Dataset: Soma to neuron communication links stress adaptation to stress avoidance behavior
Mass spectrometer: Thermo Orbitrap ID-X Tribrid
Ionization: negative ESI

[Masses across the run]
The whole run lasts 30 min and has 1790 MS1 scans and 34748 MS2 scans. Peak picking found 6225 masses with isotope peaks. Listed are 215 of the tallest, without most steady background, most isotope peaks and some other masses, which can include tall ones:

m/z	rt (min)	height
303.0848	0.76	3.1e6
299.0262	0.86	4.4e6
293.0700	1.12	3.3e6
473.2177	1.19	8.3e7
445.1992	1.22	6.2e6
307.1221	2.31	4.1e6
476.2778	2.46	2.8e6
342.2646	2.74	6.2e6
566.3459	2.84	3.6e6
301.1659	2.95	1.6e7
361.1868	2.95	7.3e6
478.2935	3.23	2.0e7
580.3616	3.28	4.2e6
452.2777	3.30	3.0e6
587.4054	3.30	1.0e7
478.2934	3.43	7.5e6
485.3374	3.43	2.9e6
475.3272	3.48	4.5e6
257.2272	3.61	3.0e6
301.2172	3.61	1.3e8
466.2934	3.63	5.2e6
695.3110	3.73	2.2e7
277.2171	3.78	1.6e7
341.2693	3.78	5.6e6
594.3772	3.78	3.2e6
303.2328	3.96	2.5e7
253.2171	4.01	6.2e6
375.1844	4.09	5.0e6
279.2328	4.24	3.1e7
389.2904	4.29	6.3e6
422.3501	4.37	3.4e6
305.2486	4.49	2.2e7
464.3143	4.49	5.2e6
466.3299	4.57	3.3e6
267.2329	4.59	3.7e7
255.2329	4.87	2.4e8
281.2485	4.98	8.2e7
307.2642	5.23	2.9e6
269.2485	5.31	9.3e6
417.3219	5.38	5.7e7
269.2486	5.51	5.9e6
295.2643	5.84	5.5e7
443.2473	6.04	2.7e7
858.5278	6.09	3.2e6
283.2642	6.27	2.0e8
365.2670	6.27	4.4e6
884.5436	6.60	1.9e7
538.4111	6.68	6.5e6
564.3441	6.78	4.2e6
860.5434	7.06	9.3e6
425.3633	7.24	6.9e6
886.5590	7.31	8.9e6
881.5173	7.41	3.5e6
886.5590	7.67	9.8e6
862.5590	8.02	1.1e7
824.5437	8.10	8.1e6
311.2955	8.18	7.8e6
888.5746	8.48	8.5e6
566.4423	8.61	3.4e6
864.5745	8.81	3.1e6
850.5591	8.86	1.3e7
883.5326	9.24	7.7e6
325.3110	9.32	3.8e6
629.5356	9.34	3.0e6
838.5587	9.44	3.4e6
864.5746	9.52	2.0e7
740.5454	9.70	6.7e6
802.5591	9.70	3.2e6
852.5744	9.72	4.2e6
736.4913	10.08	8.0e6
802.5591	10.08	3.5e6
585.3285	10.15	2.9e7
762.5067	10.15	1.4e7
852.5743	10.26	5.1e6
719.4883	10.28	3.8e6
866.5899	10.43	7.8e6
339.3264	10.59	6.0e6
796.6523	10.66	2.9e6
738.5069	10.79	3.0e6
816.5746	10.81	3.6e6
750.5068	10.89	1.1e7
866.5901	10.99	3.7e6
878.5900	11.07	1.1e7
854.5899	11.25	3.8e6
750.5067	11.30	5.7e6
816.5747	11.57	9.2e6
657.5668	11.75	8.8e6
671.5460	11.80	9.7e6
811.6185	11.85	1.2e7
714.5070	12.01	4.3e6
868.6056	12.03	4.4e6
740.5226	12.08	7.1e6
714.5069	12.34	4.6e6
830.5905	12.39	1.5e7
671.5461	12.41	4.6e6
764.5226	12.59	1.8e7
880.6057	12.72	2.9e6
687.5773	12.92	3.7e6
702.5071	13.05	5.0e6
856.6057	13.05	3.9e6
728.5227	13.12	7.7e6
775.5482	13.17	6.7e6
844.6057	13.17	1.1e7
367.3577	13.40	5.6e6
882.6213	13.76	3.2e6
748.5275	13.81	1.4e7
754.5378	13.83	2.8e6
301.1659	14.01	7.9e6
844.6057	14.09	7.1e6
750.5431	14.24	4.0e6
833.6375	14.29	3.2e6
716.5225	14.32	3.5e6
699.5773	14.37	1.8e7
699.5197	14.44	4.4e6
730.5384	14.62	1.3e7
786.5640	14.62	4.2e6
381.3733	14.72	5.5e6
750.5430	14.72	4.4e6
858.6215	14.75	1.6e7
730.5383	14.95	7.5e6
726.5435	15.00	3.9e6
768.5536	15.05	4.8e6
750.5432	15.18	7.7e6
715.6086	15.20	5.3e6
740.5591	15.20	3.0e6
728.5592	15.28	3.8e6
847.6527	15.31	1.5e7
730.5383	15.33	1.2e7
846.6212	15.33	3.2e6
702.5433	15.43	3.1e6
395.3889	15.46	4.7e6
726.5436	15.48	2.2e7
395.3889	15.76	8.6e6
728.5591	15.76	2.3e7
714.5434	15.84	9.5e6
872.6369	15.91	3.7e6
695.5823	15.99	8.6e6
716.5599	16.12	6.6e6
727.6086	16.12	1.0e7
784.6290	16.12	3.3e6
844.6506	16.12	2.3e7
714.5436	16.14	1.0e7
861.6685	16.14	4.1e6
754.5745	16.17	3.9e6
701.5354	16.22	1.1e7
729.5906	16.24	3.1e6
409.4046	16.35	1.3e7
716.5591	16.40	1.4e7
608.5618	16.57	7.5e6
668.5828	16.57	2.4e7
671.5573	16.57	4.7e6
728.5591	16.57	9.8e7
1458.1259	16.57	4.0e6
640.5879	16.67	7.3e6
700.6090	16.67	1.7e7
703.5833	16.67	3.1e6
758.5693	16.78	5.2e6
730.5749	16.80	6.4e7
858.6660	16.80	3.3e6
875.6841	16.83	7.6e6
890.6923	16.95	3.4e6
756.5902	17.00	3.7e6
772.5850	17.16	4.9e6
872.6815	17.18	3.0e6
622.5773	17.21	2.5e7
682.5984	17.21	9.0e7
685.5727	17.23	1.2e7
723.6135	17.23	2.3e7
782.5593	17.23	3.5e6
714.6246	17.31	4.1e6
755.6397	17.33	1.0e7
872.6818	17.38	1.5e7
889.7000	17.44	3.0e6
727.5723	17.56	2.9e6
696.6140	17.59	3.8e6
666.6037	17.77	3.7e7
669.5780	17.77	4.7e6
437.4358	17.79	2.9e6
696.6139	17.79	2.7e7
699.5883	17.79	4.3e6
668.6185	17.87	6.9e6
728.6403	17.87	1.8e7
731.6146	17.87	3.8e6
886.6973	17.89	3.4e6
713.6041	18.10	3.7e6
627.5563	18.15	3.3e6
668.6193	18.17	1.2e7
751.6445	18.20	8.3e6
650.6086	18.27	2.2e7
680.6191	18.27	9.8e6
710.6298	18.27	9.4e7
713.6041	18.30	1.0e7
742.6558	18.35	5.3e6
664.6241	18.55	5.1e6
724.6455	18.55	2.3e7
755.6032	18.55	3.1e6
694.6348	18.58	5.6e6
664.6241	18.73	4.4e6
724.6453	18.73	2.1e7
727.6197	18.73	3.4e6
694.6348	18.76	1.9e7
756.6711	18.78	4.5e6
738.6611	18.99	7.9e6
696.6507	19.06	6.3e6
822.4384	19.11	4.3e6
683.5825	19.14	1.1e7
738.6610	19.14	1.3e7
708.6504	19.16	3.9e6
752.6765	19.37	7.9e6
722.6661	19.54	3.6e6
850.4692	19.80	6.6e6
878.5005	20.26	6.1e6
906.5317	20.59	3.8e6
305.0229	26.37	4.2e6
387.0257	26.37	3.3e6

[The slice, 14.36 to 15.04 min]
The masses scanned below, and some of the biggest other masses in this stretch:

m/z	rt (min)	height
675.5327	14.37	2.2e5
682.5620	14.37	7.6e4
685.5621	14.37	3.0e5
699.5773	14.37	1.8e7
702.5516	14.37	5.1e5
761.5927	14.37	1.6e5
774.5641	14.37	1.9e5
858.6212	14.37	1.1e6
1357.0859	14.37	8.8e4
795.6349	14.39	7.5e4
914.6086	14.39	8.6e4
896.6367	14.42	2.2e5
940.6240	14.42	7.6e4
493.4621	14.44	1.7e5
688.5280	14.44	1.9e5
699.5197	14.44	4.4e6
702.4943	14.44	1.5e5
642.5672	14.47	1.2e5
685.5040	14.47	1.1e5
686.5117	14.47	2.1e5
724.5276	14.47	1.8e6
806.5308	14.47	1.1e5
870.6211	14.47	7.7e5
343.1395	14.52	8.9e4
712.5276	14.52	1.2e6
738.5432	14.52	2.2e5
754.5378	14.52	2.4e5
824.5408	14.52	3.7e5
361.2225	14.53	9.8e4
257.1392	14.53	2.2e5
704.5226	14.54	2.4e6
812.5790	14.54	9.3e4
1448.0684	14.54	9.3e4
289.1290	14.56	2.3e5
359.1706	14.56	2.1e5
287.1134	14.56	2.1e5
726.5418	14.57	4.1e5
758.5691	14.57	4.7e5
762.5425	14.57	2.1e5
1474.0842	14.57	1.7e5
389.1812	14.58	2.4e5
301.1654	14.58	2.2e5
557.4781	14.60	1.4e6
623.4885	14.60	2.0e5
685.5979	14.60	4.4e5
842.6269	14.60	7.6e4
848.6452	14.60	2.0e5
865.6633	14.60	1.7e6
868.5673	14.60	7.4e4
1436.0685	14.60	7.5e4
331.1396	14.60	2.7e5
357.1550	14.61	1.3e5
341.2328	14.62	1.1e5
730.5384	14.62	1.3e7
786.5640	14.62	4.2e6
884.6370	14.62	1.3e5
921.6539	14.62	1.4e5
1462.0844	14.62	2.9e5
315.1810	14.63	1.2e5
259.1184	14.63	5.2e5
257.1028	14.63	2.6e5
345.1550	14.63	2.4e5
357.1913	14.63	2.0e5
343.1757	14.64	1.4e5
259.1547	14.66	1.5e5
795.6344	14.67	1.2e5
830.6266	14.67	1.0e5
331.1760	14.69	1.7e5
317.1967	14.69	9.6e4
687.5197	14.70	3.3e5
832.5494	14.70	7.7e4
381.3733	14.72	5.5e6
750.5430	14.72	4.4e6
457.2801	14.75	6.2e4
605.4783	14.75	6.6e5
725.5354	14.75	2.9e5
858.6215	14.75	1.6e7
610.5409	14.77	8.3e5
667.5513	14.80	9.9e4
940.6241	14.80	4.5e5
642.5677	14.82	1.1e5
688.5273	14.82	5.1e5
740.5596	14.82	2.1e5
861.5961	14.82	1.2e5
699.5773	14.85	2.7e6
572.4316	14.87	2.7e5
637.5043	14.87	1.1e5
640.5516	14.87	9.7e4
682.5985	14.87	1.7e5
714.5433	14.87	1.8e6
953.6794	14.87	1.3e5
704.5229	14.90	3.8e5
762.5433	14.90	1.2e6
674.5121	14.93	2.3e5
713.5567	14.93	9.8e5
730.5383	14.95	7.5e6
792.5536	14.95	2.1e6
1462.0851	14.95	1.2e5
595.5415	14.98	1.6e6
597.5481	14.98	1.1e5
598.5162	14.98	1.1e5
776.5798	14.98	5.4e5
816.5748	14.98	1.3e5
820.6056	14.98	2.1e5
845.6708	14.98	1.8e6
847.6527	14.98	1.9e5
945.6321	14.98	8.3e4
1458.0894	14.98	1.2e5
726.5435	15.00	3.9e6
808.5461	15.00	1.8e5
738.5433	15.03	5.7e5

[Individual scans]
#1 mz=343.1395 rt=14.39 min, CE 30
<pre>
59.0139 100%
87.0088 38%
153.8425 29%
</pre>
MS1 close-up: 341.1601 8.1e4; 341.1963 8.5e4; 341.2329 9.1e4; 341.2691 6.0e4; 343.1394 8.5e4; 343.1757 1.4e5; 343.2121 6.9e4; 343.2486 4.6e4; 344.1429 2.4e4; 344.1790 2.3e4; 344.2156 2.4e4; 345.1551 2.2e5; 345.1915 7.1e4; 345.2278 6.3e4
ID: Best ion formula, uncertain: C16H23O8-. (p = 0.85) The spectrum may be mixed.
Annotated peaks: m/z 87.0088 C3H3O3-; m/z 59.0139 C2H3O2-

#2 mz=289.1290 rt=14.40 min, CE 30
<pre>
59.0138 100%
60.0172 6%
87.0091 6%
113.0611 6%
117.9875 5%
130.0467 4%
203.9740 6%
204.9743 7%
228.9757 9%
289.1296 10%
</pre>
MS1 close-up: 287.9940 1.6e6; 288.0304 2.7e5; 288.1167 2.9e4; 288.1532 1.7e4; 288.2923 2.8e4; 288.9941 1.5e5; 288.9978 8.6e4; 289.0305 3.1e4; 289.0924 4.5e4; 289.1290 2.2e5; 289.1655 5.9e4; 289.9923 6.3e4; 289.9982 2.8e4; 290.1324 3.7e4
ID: Ion formula C13H21O7-; adduct and structure open. A better scan would help confirm this. (p = 0.90) The spectrum may be mixed.
Annotated peaks: m/z 289.1296 C13H21O7- (precursor); m/z 113.0611 C6H9O2-; m/z 87.0091 C3H3O3-; m/z 59.0138 C2H3O2-

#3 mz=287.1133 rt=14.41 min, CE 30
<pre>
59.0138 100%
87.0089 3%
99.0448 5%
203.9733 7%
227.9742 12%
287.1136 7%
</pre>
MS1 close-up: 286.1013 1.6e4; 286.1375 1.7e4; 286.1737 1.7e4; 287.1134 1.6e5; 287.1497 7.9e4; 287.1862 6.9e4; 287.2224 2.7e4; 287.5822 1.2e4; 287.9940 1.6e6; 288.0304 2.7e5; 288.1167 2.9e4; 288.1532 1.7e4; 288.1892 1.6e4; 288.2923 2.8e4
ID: Best ion formula, uncertain: C13H19O7-. (p = 0.56) The spectrum may be mixed.
Annotated peaks: m/z 287.1136 C13H19O7- (precursor); m/z 99.0448 C5H7O2-; m/z 59.0138 C2H3O2-

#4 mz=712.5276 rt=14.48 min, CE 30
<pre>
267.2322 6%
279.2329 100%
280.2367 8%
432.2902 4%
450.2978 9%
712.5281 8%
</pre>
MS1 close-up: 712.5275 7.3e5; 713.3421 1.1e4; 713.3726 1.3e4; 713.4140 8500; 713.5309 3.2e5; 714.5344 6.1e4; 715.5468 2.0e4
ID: Likely formula C40H76NO7P ([M-H]-, ion C40H75NO7P-). (p = 0.99).
Annotated peaks: m/z 712.5281 C40H75NO7P- (precursor); m/z 450.2978 C22H45NO6P-; m/z 279.2329 C18H31O2-; m/z 267.2322 C17H31O2-

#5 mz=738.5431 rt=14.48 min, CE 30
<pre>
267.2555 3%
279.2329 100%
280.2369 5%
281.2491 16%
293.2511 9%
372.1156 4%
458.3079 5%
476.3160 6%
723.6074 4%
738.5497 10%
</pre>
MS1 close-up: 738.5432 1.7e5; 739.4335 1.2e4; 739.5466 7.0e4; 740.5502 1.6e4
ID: Best ion formula, uncertain: C42H77NO7P-.
Annotated peaks: m/z 738.5497 C42H77NO7P- (precursor); m/z 281.2491 C18H33O2-; m/z 279.2329 C18H31O2-

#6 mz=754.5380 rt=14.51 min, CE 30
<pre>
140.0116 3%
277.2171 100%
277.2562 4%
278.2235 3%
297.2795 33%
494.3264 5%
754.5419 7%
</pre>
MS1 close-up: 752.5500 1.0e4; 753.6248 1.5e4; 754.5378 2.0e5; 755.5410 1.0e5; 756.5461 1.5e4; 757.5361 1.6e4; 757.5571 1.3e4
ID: Fragments are those of a phosphatidylethanolamine. Mass fits PE 18:3_19:0, C42H78NO8P, as [M-H]-.
Annotated peaks: m/z 754.5419 C42H77NO8P- (precursor); m/z 494.3264 C24H49NO7P-; m/z 297.2795 C19H37O2-; m/z 277.2171 C18H29O2-

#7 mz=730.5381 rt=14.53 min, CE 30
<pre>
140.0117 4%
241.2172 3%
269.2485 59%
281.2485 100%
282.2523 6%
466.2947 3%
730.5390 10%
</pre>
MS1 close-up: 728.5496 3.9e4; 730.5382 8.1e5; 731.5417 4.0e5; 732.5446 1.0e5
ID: Fragments are those of a phosphatidylethanolamine. Mass fits PE 17:0_18:1, C40H78NO8P, as [M-H]-.
Annotated peaks: m/z 730.5390 C40H77NO8P- (precursor); m/z 281.2485 C18H33O2-; m/z 269.2485 C17H33O2-

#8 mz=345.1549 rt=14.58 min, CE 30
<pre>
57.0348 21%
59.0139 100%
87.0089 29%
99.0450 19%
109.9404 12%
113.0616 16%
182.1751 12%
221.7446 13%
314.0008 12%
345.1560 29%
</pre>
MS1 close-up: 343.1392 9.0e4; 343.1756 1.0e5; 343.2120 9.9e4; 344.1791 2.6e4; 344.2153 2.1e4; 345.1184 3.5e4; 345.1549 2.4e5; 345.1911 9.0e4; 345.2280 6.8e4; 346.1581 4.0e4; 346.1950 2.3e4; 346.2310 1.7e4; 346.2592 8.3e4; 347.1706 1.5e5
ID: Ion formula C16H25O8-; adduct and structure open. (p = 0.97).
Annotated peaks: m/z 345.1560 C16H25O8- (precursor); m/z 113.0616 C6H9O2-; m/z 99.0450 C5H7O2-; m/z 87.0089 C3H3O3-; m/z 59.0139 C2H3O2-; m/z 57.0348 C3H5O-

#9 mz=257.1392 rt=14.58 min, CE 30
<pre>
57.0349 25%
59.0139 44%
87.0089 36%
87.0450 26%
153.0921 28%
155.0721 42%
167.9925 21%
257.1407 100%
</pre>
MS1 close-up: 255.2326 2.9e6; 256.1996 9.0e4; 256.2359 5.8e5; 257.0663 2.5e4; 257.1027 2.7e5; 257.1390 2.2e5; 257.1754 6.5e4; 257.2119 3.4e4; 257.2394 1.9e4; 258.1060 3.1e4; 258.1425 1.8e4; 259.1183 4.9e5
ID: Ion formula C13H21O5-; adduct and structure open. (p = 0.96).
Annotated peaks: m/z 257.1407 C13H21O5- (precursor); m/z 155.0721 C8H11O3-; m/z 153.0921 C9H13O2-; m/z 87.0450 C4H7O2-; m/z 87.0089 C3H3O3-; m/z 59.0139 C2H3O2-; m/z 57.0349 C3H5O-

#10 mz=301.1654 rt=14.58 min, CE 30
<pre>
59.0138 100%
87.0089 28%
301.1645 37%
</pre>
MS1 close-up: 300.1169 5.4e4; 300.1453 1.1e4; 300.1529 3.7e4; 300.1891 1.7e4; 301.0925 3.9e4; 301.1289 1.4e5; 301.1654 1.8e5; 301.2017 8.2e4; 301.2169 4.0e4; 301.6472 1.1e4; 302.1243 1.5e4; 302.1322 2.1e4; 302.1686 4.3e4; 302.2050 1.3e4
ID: Ion formula C15H25O6-; adduct and structure open. (p = 1.00).
Annotated peaks: m/z 301.1645 C15H25O6- (precursor); m/z 87.0089 C3H3O3-; m/z 59.0138 C2H3O2-

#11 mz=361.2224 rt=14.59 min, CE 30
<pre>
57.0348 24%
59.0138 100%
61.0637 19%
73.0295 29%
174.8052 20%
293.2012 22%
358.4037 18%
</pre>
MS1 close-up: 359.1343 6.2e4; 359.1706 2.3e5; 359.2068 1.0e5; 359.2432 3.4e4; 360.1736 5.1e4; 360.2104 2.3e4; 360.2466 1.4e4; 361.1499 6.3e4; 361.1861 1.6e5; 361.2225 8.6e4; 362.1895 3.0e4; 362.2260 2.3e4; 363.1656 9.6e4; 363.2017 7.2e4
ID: Ion formula C18H33O7-; adduct and structure open. (p = 0.95).
Annotated peaks: m/z 73.0295 C3H5O2-; m/z 59.0138 C2H3O2-; m/z 57.0348 C3H5O-

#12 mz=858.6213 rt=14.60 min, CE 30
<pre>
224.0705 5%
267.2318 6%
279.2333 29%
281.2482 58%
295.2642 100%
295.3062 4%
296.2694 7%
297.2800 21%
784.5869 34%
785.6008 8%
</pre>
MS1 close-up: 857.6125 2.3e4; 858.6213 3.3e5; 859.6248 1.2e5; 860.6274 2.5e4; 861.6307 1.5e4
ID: PC 37:2, C45H86NO8P, [M+CH3COO]-; phosphatidylcholine by its class-specific fragments. Only the total of carbons and double bonds is known.
Annotated peaks: m/z 784.5869 C44H83NO8P- (loss of C3H6O2); m/z 297.2800 C19H37O2-; m/z 295.2642 C19H35O2-; m/z 281.2482 C18H33O2-; m/z 279.2333 C18H31O2-

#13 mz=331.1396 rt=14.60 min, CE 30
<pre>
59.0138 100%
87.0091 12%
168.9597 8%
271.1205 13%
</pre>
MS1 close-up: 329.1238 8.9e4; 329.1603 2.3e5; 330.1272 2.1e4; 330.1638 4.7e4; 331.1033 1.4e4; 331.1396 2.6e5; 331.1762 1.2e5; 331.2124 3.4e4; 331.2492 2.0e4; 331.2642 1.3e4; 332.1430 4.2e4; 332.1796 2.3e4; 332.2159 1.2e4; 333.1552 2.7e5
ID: Ion formula C15H23O8-; adduct and structure open. (p = 0.99).
Annotated peaks: m/z 87.0091 C3H3O3-; m/z 59.0138 C2H3O2-

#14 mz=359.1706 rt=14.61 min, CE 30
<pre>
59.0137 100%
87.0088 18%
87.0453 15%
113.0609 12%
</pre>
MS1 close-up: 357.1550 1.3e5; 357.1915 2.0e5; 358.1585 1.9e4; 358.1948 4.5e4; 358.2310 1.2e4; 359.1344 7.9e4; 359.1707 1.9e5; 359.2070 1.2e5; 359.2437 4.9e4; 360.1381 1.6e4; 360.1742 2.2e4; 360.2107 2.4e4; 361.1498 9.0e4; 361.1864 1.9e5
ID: Ion formula C17H27O8-; adduct and structure open. (p = 0.99).
Annotated peaks: m/z 113.0609 C6H9O2-; m/z 87.0453 C4H7O2-; m/z 87.0088 C3H3O3-; m/z 59.0137 C2H3O2-

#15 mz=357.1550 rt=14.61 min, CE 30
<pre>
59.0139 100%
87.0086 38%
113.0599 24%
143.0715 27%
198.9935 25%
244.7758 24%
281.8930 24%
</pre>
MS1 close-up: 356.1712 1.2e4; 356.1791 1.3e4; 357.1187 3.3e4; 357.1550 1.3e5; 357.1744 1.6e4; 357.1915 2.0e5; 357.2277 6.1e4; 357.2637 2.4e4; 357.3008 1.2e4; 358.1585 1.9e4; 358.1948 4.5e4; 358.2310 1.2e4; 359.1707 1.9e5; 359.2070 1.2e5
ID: Ion formula C17H25O8-; adduct and structure open. (p = 0.96).
Annotated peaks: m/z 143.0715 C7H11O3-; m/z 113.0599 C6H9O2-; m/z 87.0086 C3H3O3-; m/z 59.0139 C2H3O2-

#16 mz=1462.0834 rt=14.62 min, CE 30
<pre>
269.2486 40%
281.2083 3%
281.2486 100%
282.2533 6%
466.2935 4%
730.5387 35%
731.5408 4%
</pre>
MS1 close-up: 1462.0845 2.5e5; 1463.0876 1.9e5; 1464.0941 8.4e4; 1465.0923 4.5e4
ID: Appears at about the same time as scan 7, and the two masses fit one molecule, C40H78NO8P, as [M-H]- there and [2M-H]- here. So this ion is probably C80H155N2O16P2-.
Annotated peaks: m/z 466.2935 C22H45NO7P-; m/z 281.2486 C18H33O2-; m/z 269.2486 C17H33O2-

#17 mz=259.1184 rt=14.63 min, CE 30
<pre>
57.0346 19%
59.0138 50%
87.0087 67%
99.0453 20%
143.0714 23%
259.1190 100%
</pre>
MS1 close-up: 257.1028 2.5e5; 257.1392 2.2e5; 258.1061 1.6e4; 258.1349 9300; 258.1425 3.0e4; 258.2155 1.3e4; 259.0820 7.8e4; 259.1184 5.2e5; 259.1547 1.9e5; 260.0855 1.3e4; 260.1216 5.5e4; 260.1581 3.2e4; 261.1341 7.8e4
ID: Ion formula C12H19O6-; adduct and structure open. (p = 1.00).
Annotated peaks: m/z 259.1190 C12H19O6- (precursor); m/z 143.0714 C7H11O3-; m/z 99.0453 C5H7O2-; m/z 87.0087 C3H3O3-; m/z 59.0138 C2H3O2-; m/z 57.0346 C3H5O-

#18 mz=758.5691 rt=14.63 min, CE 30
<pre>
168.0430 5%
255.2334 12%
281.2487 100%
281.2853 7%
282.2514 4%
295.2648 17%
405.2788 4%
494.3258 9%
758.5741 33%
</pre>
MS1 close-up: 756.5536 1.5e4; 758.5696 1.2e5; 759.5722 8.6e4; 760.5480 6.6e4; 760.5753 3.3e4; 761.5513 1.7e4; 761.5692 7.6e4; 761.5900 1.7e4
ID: Ion formula C42H81NO8P-; adduct and structure open. (p = 0.99). Likely class: Glycerophospholipids.
Annotated peaks: m/z 758.5741 C42H81NO8P- (precursor); m/z 494.3258 C24H49NO7P-; m/z 405.2788 C28H37O2-; m/z 295.2648 C19H35O2-; m/z 281.2853 C19H37O-; m/z 281.2487 C18H33O2-; m/z 255.2334 C16H31O2-; m/z 168.0430 C4H11NO4P-

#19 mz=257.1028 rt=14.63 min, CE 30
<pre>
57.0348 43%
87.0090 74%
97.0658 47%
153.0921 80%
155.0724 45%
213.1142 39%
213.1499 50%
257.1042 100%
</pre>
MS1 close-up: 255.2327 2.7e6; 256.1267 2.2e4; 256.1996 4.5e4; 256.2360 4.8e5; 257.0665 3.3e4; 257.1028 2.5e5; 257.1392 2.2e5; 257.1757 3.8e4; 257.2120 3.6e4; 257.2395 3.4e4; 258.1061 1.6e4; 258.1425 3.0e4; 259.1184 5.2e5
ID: Ion formula C12H17O6-; adduct and structure open. (p = 0.98).
Annotated peaks: m/z 257.1042 C12H17O6- (precursor); m/z 153.0921 C9H13O2-; m/z 97.0658 C6H9O-; m/z 87.0090 C3H3O3-; m/z 57.0348 C3H5O-

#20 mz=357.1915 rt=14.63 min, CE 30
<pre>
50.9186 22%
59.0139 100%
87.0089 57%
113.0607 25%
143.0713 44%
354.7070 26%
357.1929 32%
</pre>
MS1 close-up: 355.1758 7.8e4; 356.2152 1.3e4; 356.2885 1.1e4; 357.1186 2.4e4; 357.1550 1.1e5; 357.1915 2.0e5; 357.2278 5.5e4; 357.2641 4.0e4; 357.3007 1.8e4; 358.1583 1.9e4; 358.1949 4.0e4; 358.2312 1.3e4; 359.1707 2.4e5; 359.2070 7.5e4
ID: Ion formula C18H29O7-; adduct and structure open. (p = 0.99).
Annotated peaks: m/z 357.1929 C18H29O7- (precursor); m/z 143.0713 C7H11O3-; m/z 113.0607 C6H9O2-; m/z 87.0089 C3H3O3-; m/z 59.0139 C2H3O2-

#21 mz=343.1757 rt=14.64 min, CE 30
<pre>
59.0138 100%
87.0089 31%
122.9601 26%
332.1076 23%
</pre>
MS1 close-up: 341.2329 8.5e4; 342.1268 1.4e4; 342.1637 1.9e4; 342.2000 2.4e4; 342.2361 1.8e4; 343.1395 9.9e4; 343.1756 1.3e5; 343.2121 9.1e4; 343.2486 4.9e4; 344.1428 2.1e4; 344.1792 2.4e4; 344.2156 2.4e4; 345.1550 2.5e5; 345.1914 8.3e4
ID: Ion formula C17H27O7-; adduct and structure open. (p = 0.97).
Annotated peaks: m/z 87.0089 C3H3O3-; m/z 59.0138 C2H3O2-

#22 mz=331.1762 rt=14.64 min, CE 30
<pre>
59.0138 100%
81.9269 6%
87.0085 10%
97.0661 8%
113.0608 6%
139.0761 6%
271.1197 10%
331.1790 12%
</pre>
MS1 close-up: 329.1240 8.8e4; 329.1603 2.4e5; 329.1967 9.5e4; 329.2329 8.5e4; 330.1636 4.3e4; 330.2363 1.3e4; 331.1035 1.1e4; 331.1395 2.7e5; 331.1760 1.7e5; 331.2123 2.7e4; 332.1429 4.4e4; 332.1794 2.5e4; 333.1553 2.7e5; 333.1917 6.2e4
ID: Ion formula C16H27O7-; adduct and structure open. (p = 0.98).
Annotated peaks: m/z 331.1790 C16H27O7- (precursor); m/z 139.0761 C8H11O2-; m/z 113.0608 C6H9O2-; m/z 97.0661 C6H9O-; m/z 87.0085 C3H3O3-; m/z 59.0138 C2H3O2-

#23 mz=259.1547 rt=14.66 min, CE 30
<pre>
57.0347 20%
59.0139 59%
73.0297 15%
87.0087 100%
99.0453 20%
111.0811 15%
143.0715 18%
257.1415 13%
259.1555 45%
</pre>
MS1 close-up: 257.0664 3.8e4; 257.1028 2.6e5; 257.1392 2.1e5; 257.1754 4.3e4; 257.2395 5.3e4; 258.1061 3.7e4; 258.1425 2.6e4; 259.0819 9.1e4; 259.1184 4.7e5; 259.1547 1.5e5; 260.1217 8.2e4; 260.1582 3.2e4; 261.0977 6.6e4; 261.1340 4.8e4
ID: Ion formula C13H23O5-; adduct and structure open. (p = 1.00).
Annotated peaks: m/z 259.1555 C13H23O5- (precursor); m/z 143.0715 C7H11O3-; m/z 111.0811 C7H11O-; m/z 99.0453 C5H7O2-; m/z 87.0087 C3H3O3-; m/z 73.0297 C3H5O2-; m/z 59.0139 C2H3O2-; m/z 57.0347 C3H5O-

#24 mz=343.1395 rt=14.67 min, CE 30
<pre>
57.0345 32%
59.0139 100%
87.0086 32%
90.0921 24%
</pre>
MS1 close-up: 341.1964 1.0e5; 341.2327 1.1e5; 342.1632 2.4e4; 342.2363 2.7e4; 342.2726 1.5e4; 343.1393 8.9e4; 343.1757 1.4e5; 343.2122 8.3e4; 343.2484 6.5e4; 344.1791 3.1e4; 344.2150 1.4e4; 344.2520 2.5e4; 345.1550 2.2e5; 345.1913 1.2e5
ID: Ion formula C16H23O8-; adduct and structure open. (p = 0.90).
Annotated peaks: m/z 87.0086 C3H3O3-; m/z 59.0139 C2H3O2-; m/z 57.0345 C3H5O-

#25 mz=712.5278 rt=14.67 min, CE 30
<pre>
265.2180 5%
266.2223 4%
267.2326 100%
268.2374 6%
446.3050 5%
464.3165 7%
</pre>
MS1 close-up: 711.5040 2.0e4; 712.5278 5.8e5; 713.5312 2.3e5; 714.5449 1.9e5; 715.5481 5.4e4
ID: Best ion formula, uncertain: C40H75NO7P-.
Annotated peaks: m/z 446.3050 C23H45NO5P-; m/z 267.2326 C17H31O2-; m/z 265.2180 C17H29O2-

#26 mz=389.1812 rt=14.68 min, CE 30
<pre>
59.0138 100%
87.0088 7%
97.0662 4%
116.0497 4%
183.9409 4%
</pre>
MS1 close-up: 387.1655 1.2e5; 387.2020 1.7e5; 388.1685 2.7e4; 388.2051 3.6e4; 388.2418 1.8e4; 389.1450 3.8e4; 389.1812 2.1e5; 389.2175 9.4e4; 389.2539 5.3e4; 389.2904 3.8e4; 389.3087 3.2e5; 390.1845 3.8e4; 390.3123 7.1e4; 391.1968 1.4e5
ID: Ion formula C18H29O9-; adduct and structure open. (p = 0.98).
Annotated peaks: m/z 87.0088 C3H3O3-; m/z 59.0138 C2H3O2-

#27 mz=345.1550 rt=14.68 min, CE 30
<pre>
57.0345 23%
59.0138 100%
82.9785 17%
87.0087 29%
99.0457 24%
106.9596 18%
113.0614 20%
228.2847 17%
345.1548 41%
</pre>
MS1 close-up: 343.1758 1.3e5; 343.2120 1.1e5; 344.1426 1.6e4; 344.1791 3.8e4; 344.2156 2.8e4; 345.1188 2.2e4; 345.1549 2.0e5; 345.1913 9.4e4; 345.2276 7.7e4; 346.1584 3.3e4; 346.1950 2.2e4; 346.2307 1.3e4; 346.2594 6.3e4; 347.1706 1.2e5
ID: Ion formula C16H25O8-; adduct and structure open. (p = 0.97).
Annotated peaks: m/z 345.1548 C16H25O8- (precursor); m/z 113.0614 C6H9O2-; m/z 99.0457 C5H7O2-; m/z 87.0087 C3H3O3-; m/z 59.0138 C2H3O2-; m/z 57.0345 C3H5O-

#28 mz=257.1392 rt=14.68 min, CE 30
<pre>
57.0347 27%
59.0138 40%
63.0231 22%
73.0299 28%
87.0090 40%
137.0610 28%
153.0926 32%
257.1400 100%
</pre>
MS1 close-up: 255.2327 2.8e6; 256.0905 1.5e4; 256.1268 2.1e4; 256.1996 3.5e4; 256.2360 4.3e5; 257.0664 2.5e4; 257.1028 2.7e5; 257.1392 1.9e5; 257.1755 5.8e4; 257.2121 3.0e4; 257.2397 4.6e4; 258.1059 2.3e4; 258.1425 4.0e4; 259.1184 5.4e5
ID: Ion formula C13H21O5-; adduct and structure open. (p = 1.00).
Annotated peaks: m/z 257.1400 C13H21O5- (precursor); m/z 153.0926 C9H13O2-; m/z 137.0610 C8H9O2-; m/z 87.0090 C3H3O3-; m/z 73.0299 C3H5O2-; m/z 63.0231 C5H3-; m/z 59.0138 C2H3O2-; m/z 57.0347 C3H5O-

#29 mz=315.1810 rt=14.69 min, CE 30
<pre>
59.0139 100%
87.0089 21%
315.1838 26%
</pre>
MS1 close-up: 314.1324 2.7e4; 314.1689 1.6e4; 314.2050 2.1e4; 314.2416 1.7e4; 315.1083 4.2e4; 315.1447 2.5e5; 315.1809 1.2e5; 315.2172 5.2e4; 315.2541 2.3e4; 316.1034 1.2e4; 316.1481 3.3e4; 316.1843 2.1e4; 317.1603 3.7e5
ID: Ion formula C16H27O6-; adduct and structure open. (p = 0.99).
Annotated peaks: m/z 315.1838 C16H27O6- (precursor); m/z 87.0089 C3H3O3-; m/z 59.0139 C2H3O2-

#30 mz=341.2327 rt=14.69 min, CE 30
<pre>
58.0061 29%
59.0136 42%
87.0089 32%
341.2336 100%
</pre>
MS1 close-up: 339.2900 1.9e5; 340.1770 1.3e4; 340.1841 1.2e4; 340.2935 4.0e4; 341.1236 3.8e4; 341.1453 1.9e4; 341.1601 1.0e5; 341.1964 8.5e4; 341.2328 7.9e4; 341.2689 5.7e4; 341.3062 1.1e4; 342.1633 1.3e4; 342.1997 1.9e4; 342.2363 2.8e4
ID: Ion formula C19H33O5-; adduct and structure open. (p = 0.93).
Annotated peaks: m/z 341.2336 C19H33O5- (precursor); m/z 87.0089 C3H3O3-; m/z 59.0136 C2H3O2-

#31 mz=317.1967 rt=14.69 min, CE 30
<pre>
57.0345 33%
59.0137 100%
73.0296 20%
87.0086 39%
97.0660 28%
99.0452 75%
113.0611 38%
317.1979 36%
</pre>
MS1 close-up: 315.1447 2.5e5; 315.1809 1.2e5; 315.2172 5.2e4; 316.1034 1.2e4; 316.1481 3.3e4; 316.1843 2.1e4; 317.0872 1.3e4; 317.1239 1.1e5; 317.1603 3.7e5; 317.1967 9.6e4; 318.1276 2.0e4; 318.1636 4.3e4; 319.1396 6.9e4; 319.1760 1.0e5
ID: Ion formula C16H29O6-; adduct and structure open. (p = 0.98).
Annotated peaks: m/z 317.1979 C16H29O6- (precursor); m/z 113.0611 C6H9O2-; m/z 99.0452 C5H7O2-; m/z 97.0660 C6H9O-; m/z 87.0086 C3H3O3-; m/z 73.0296 C3H5O2-; m/z 59.0137 C2H3O2-; m/z 57.0345 C3H5O-

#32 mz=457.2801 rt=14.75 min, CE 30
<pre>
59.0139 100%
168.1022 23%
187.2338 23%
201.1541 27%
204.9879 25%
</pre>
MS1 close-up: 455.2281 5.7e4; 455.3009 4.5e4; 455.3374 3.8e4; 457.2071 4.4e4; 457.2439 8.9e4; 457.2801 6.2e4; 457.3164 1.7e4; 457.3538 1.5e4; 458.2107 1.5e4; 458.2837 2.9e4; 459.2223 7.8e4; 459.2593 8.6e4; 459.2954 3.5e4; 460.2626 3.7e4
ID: Formula candidates: C24H41O8- 0.22. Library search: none. The spectrum may be mixed.

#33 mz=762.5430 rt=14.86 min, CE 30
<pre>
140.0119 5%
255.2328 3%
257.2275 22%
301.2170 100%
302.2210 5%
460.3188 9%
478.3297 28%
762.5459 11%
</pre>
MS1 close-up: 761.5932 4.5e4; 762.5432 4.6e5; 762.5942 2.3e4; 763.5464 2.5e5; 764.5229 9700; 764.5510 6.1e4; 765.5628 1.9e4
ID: Likely formula C44H78NO7P ([M-H]-, ion C44H77NO7P-). (p = 0.98).
Annotated peaks: m/z 762.5459 C44H77NO7P- (precursor); m/z 478.3297 C24H49NO6P-; m/z 460.3188 C24H47NO5P-; m/z 301.2170 C20H29O2-; m/z 257.2275 C19H29-; m/z 140.0119 C2H7NO4P-

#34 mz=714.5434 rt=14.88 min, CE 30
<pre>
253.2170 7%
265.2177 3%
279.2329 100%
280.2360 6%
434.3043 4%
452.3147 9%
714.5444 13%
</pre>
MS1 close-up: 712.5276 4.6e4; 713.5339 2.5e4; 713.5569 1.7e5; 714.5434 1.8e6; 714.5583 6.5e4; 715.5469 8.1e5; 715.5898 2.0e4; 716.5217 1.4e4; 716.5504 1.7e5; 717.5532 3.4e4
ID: Likely formula C40H78NO7P ([M-H]-, ion C40H77NO7P-). (p = 0.97). Likely class: Glycerophospholipids.
Annotated peaks: m/z 714.5444 C40H77NO7P- (precursor); m/z 452.3147 C22H47NO6P-; m/z 279.2329 C18H31O2-; m/z 253.2170 C16H29O2-

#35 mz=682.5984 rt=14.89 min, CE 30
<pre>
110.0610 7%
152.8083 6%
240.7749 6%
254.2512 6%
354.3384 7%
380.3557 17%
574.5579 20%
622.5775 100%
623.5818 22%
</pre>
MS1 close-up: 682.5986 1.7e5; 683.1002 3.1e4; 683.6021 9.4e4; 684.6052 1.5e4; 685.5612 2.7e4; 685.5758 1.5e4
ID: Ion formula C41H80NO6-; adduct and structure open. (p = 1.00).
Annotated peaks: m/z 622.5775 C39H76NO4- (loss of C2H4O2); m/z 574.5579 C38H72NO2-; m/z 354.3384 C22H44NO2-; m/z 110.0610 C6H8NO-

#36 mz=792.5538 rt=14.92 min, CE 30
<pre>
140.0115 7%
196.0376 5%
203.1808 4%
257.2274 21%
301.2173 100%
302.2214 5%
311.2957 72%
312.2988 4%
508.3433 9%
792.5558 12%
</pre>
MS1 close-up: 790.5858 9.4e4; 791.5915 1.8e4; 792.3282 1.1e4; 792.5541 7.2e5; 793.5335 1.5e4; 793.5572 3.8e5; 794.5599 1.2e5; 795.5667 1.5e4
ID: [M-H]- of PE 20:0_20:5, C45H80NO8P (rule-based lipid annotation).
Annotated peaks: m/z 792.5558 C45H79NO8P- (precursor); m/z 311.2957 C20H39O2-; m/z 301.2173 C20H29O2-; m/z 257.2274 C19H29-; m/z 196.0376 C5H11NO5P-; m/z 140.0115 C2H7NO4P-

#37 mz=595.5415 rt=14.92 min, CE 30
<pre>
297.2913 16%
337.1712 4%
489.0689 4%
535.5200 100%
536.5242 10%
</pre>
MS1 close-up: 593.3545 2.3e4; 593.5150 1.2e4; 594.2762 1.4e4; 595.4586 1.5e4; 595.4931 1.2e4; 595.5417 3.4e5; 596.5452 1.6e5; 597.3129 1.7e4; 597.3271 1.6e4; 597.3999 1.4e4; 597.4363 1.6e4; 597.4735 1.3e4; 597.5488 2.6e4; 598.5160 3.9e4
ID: Likely formula C34H68N2O2 ([M+CH3COO]-, ion C36H71N2O4-). (p = 0.93).
Chance of each structure for C34H68N2O2 [M+CH3COO]-: N-[2-(hexadecanoylamino)ethyl]hexadecanamide, CCCCCCCCCCCCCCCC(=O)NCCNC(=O)CCCCCCCCCCCCCCC 18%; N-[1-(hexadecanoylamino)ethyl]hexadecanamide, CCCCCCCCCCCCCCCC(=O)NC(C)NC(=O)CCCCCCCCCCCCCCC 5%; other 77%
Annotated peaks: m/z 535.5200 C34H67N2O2- (loss of C2H4O2); m/z 297.2913 C18H37N2O-

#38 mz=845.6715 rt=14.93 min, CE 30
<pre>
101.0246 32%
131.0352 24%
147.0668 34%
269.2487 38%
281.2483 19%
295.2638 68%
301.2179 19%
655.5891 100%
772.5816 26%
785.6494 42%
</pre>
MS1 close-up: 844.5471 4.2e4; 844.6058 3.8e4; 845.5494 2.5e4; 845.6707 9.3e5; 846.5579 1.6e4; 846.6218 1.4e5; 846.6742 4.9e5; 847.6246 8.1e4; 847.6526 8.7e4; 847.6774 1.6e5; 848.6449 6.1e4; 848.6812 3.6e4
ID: Level 3: SM 41:1;O2 | C46H93N2O6P | [M+HCOO]-.
Annotated peaks: m/z 301.2179 C20H29O2-; m/z 295.2638 C19H35O2-; m/z 281.2483 C18H33O2-; m/z 269.2487 C17H33O2-; m/z 147.0668 C6H11O4-; m/z 131.0352 C5H7O4-; m/z 101.0246 C4H5O3-

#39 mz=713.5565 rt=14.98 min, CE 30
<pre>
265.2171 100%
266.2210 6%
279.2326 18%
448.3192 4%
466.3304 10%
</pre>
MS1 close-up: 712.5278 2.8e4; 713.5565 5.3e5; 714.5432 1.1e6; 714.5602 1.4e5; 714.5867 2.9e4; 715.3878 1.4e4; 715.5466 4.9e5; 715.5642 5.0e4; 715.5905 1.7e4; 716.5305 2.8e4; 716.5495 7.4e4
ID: Formula candidates: C41H77O9- 0.86. Under C41H77O9-: fragments: 279.2326 C18H31O2-, 265.2171 C17H29O2-. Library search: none.

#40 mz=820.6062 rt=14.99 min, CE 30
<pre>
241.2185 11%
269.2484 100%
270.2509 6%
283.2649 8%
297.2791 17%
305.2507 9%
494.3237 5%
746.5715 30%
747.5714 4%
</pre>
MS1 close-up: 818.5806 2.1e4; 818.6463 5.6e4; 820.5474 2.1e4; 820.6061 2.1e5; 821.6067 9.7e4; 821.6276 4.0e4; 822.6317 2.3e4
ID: The fragments point to phosphatidylcholine: PC 17:0_17:0, C42H84NO8P, [M+CH3COO]-.
Annotated peaks: m/z 746.5715 C41H81NO8P- (loss of C3H6O2); m/z 494.3237 C24H49NO7P-; m/z 297.2791 C19H37O2-; m/z 283.2649 C18H35O2-; m/z 269.2484 C17H33O2-

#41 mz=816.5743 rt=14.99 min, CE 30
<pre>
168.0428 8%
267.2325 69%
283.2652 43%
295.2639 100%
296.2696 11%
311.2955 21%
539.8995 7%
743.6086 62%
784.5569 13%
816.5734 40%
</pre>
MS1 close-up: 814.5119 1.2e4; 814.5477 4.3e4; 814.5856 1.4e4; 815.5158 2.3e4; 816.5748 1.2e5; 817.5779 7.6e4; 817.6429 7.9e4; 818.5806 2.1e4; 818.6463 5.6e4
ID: Best ion formula, uncertain: C44H83NO10P-.
Annotated peaks: m/z 816.5734 C44H83NO10P- (precursor); m/z 311.2955 C20H39O2-; m/z 295.2639 C19H35O2-; m/z 267.2325 C17H31O2-; m/z 168.0428 C4H11NO4P-

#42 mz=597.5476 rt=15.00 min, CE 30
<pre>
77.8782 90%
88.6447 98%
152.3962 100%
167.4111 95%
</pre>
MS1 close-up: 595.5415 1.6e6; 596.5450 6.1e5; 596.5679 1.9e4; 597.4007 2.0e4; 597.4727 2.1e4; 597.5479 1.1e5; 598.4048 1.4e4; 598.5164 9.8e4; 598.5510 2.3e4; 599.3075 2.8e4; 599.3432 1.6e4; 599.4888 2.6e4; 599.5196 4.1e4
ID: Best ion formula, uncertain: C36H71N2O4-. What was isolated is the M+2 isotope of that ion.

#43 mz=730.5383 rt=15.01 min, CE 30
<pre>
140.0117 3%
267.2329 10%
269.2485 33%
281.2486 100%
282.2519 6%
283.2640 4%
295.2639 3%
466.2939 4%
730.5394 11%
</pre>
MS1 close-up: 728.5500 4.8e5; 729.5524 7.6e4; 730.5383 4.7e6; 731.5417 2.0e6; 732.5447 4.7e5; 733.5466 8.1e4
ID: [M-H]- of PE 17:0_18:1, C40H78NO8P (rule-based lipid annotation).
Annotated peaks: m/z 730.5394 C40H77NO8P- (precursor); m/z 466.2939 C22H45NO7P-; m/z 281.2486 C18H33O2-; m/z 269.2485 C17H33O2-; m/z 267.2329 C17H31O2-

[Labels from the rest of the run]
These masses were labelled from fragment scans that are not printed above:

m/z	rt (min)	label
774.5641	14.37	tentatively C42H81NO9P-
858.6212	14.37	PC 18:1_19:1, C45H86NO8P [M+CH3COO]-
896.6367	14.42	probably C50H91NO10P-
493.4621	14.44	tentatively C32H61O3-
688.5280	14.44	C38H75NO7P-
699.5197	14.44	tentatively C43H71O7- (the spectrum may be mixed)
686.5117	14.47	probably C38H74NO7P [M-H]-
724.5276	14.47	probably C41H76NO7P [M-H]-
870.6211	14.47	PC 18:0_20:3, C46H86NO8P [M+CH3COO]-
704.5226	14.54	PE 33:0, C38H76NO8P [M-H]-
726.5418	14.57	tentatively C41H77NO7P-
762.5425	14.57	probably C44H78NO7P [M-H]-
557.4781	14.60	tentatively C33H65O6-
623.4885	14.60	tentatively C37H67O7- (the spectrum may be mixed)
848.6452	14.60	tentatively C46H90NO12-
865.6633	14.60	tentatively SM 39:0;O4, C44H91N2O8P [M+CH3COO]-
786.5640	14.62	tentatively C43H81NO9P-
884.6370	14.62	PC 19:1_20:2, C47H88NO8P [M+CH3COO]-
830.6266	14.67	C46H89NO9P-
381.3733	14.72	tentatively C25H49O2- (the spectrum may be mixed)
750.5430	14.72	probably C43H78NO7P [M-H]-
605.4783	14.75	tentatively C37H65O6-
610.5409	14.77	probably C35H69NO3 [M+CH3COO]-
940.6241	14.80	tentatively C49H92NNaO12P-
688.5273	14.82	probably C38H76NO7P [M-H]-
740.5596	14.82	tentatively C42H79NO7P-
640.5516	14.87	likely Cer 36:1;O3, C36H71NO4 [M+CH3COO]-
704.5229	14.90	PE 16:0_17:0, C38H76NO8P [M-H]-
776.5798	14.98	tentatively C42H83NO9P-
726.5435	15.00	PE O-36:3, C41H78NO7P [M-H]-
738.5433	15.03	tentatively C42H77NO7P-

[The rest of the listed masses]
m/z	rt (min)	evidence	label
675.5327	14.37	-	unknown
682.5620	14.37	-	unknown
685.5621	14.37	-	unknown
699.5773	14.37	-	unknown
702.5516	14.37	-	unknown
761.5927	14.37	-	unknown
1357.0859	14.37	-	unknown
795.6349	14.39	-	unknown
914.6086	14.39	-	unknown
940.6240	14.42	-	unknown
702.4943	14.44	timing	probably [M+NO3]- of the molecule that gives 699.5197 (tentatively C41H68O5)
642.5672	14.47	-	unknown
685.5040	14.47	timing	probably [M+HCOO]- of the molecule that gives 699.5197 (tentatively C41H68O5)
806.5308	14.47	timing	probably [M-H+CH3COONa]- of the molecule that gives 724.5276 (C41H76NO7P)
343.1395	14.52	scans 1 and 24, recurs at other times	tentatively C16H23O8- (the spectrum may be mixed) (perhaps background, or a peak's tail)
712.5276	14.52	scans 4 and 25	probably C40H76NO7P [M-H]-
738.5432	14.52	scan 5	tentatively C42H77NO7P-
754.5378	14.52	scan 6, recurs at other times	PE 18:3_19:0, C42H78NO8P [M-H]- (perhaps background, or a peak's tail)
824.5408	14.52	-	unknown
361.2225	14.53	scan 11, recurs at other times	C18H33O7- (perhaps background, or a peak's tail)
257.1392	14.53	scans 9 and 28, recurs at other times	C13H21O5- (perhaps background, or a peak's tail)
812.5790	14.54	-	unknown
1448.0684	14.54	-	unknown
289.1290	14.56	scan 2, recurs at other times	probably C13H21O7- (the spectrum may be mixed) (perhaps background, or a peak's tail)
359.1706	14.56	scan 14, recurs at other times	C17H27O8- (perhaps background, or a peak's tail)
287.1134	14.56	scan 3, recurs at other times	tentatively C13H19O7- (the spectrum may be mixed) (perhaps background, or a peak's tail)
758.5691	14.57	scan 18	C42H81NO8P-
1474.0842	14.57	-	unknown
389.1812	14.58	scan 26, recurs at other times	C18H29O9- (perhaps background, or a peak's tail)
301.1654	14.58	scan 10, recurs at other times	C15H25O6- (perhaps background, or a peak's tail)
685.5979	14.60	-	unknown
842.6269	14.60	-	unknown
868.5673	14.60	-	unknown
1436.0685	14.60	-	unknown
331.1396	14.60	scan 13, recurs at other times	C15H23O8- (perhaps background, or a peak's tail)
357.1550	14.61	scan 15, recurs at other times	C17H25O8- (perhaps background, or a peak's tail)
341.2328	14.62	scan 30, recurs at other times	C19H33O5- (perhaps background, or a peak's tail)
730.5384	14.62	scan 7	PE 17:0_18:1, C40H78NO8P [M-H]-
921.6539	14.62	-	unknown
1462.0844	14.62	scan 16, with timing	probably [2M-H]- of the molecule that gives 730.5384 (PE 17:0_18:1)
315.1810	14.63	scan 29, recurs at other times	C16H27O6- (perhaps background, or a peak's tail)
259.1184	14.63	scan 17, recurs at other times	C12H19O6- (perhaps background, or a peak's tail)
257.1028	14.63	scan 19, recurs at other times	C12H17O6- (perhaps background, or a peak's tail)
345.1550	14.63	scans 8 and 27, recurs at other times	C16H25O8- (perhaps background, or a peak's tail)
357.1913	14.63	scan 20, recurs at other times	C18H29O7- (perhaps background, or a peak's tail)
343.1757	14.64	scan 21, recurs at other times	C17H27O7- (perhaps background, or a peak's tail)
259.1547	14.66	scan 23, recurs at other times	C13H23O5- (perhaps background, or a peak's tail)
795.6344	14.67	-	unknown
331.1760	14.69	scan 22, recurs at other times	C16H27O7- (perhaps background, or a peak's tail)
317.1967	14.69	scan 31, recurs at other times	C16H29O6- (perhaps background, or a peak's tail)
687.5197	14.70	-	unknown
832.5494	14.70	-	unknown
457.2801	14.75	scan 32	unknown
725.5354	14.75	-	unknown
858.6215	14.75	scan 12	PC 37:2, C45H86NO8P [M+CH3COO]-
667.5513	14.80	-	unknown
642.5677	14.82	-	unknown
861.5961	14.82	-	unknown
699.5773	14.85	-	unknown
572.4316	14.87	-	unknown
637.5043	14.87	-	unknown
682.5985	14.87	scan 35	C41H80NO6-
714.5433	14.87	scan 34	probably C40H78NO7P [M-H]-
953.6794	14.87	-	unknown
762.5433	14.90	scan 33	probably C44H78NO7P [M-H]-
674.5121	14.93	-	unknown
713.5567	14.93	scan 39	unknown
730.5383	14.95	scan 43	PE 17:0_18:1, C40H78NO8P [M-H]-
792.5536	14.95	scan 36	PE 20:0_20:5, C45H80NO8P [M-H]-
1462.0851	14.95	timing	probably [2M-H]- of the molecule that gives 730.5383 (PE 17:0_18:1)
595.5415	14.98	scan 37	probably C34H68N2O2 [M+CH3COO]-
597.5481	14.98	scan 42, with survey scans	probably an isotope peak of 595.5415
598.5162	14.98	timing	probably [M+NO3]- of the molecule that gives 595.5415 (C34H68N2O2)
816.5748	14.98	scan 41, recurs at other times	tentatively C44H83NO10P- (perhaps background, or a peak's tail)
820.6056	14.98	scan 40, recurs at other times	PC 17:0_17:0, C42H84NO8P [M+CH3COO]- (perhaps background, or a peak's tail)
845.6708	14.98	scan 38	SM 41:1;O2, C46H93N2O6P [M+HCOO]-
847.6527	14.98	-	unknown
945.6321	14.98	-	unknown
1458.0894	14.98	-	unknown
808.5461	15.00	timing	probably [M-H+CH3COONa]- of the molecule that gives 726.5435 (PE O-36:3)

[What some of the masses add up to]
- At 14.44 min, 3 masses probably come from one molecule, C41H68O5: 699.5197 [M+CH3COO]-, 685.5040 [M+HCOO]- and 702.4943 [M+NO3]-.
- At 14.47 min, 2 masses probably come from one molecule, C41H76NO7P: 724.5276 [M-H]- and 806.5308 [M-H+CH3COONa]-.
- At 14.62 min, 2 masses probably come from one molecule, PE 17:0_18:1 (C40H78NO8P): 730.5384 [M-H]- and 1462.0844 [2M-H]-.
- At 14.95 min, 2 masses probably come from one molecule, PE 17:0_18:1 (C40H78NO8P): 730.5383 [M-H]- and 1462.0851 [2M-H]-.
- At 14.98 min, 2 masses probably come from one molecule, C34H68N2O2: 595.5415 [M+CH3COO]- and 598.5162 [M+NO3]-.
- At 15.00 min, 2 masses probably come from one molecule, PE O-36:3 (C41H78NO7P): 726.5435 [M-H]- and 808.5461 [M-H+CH3COONa]-.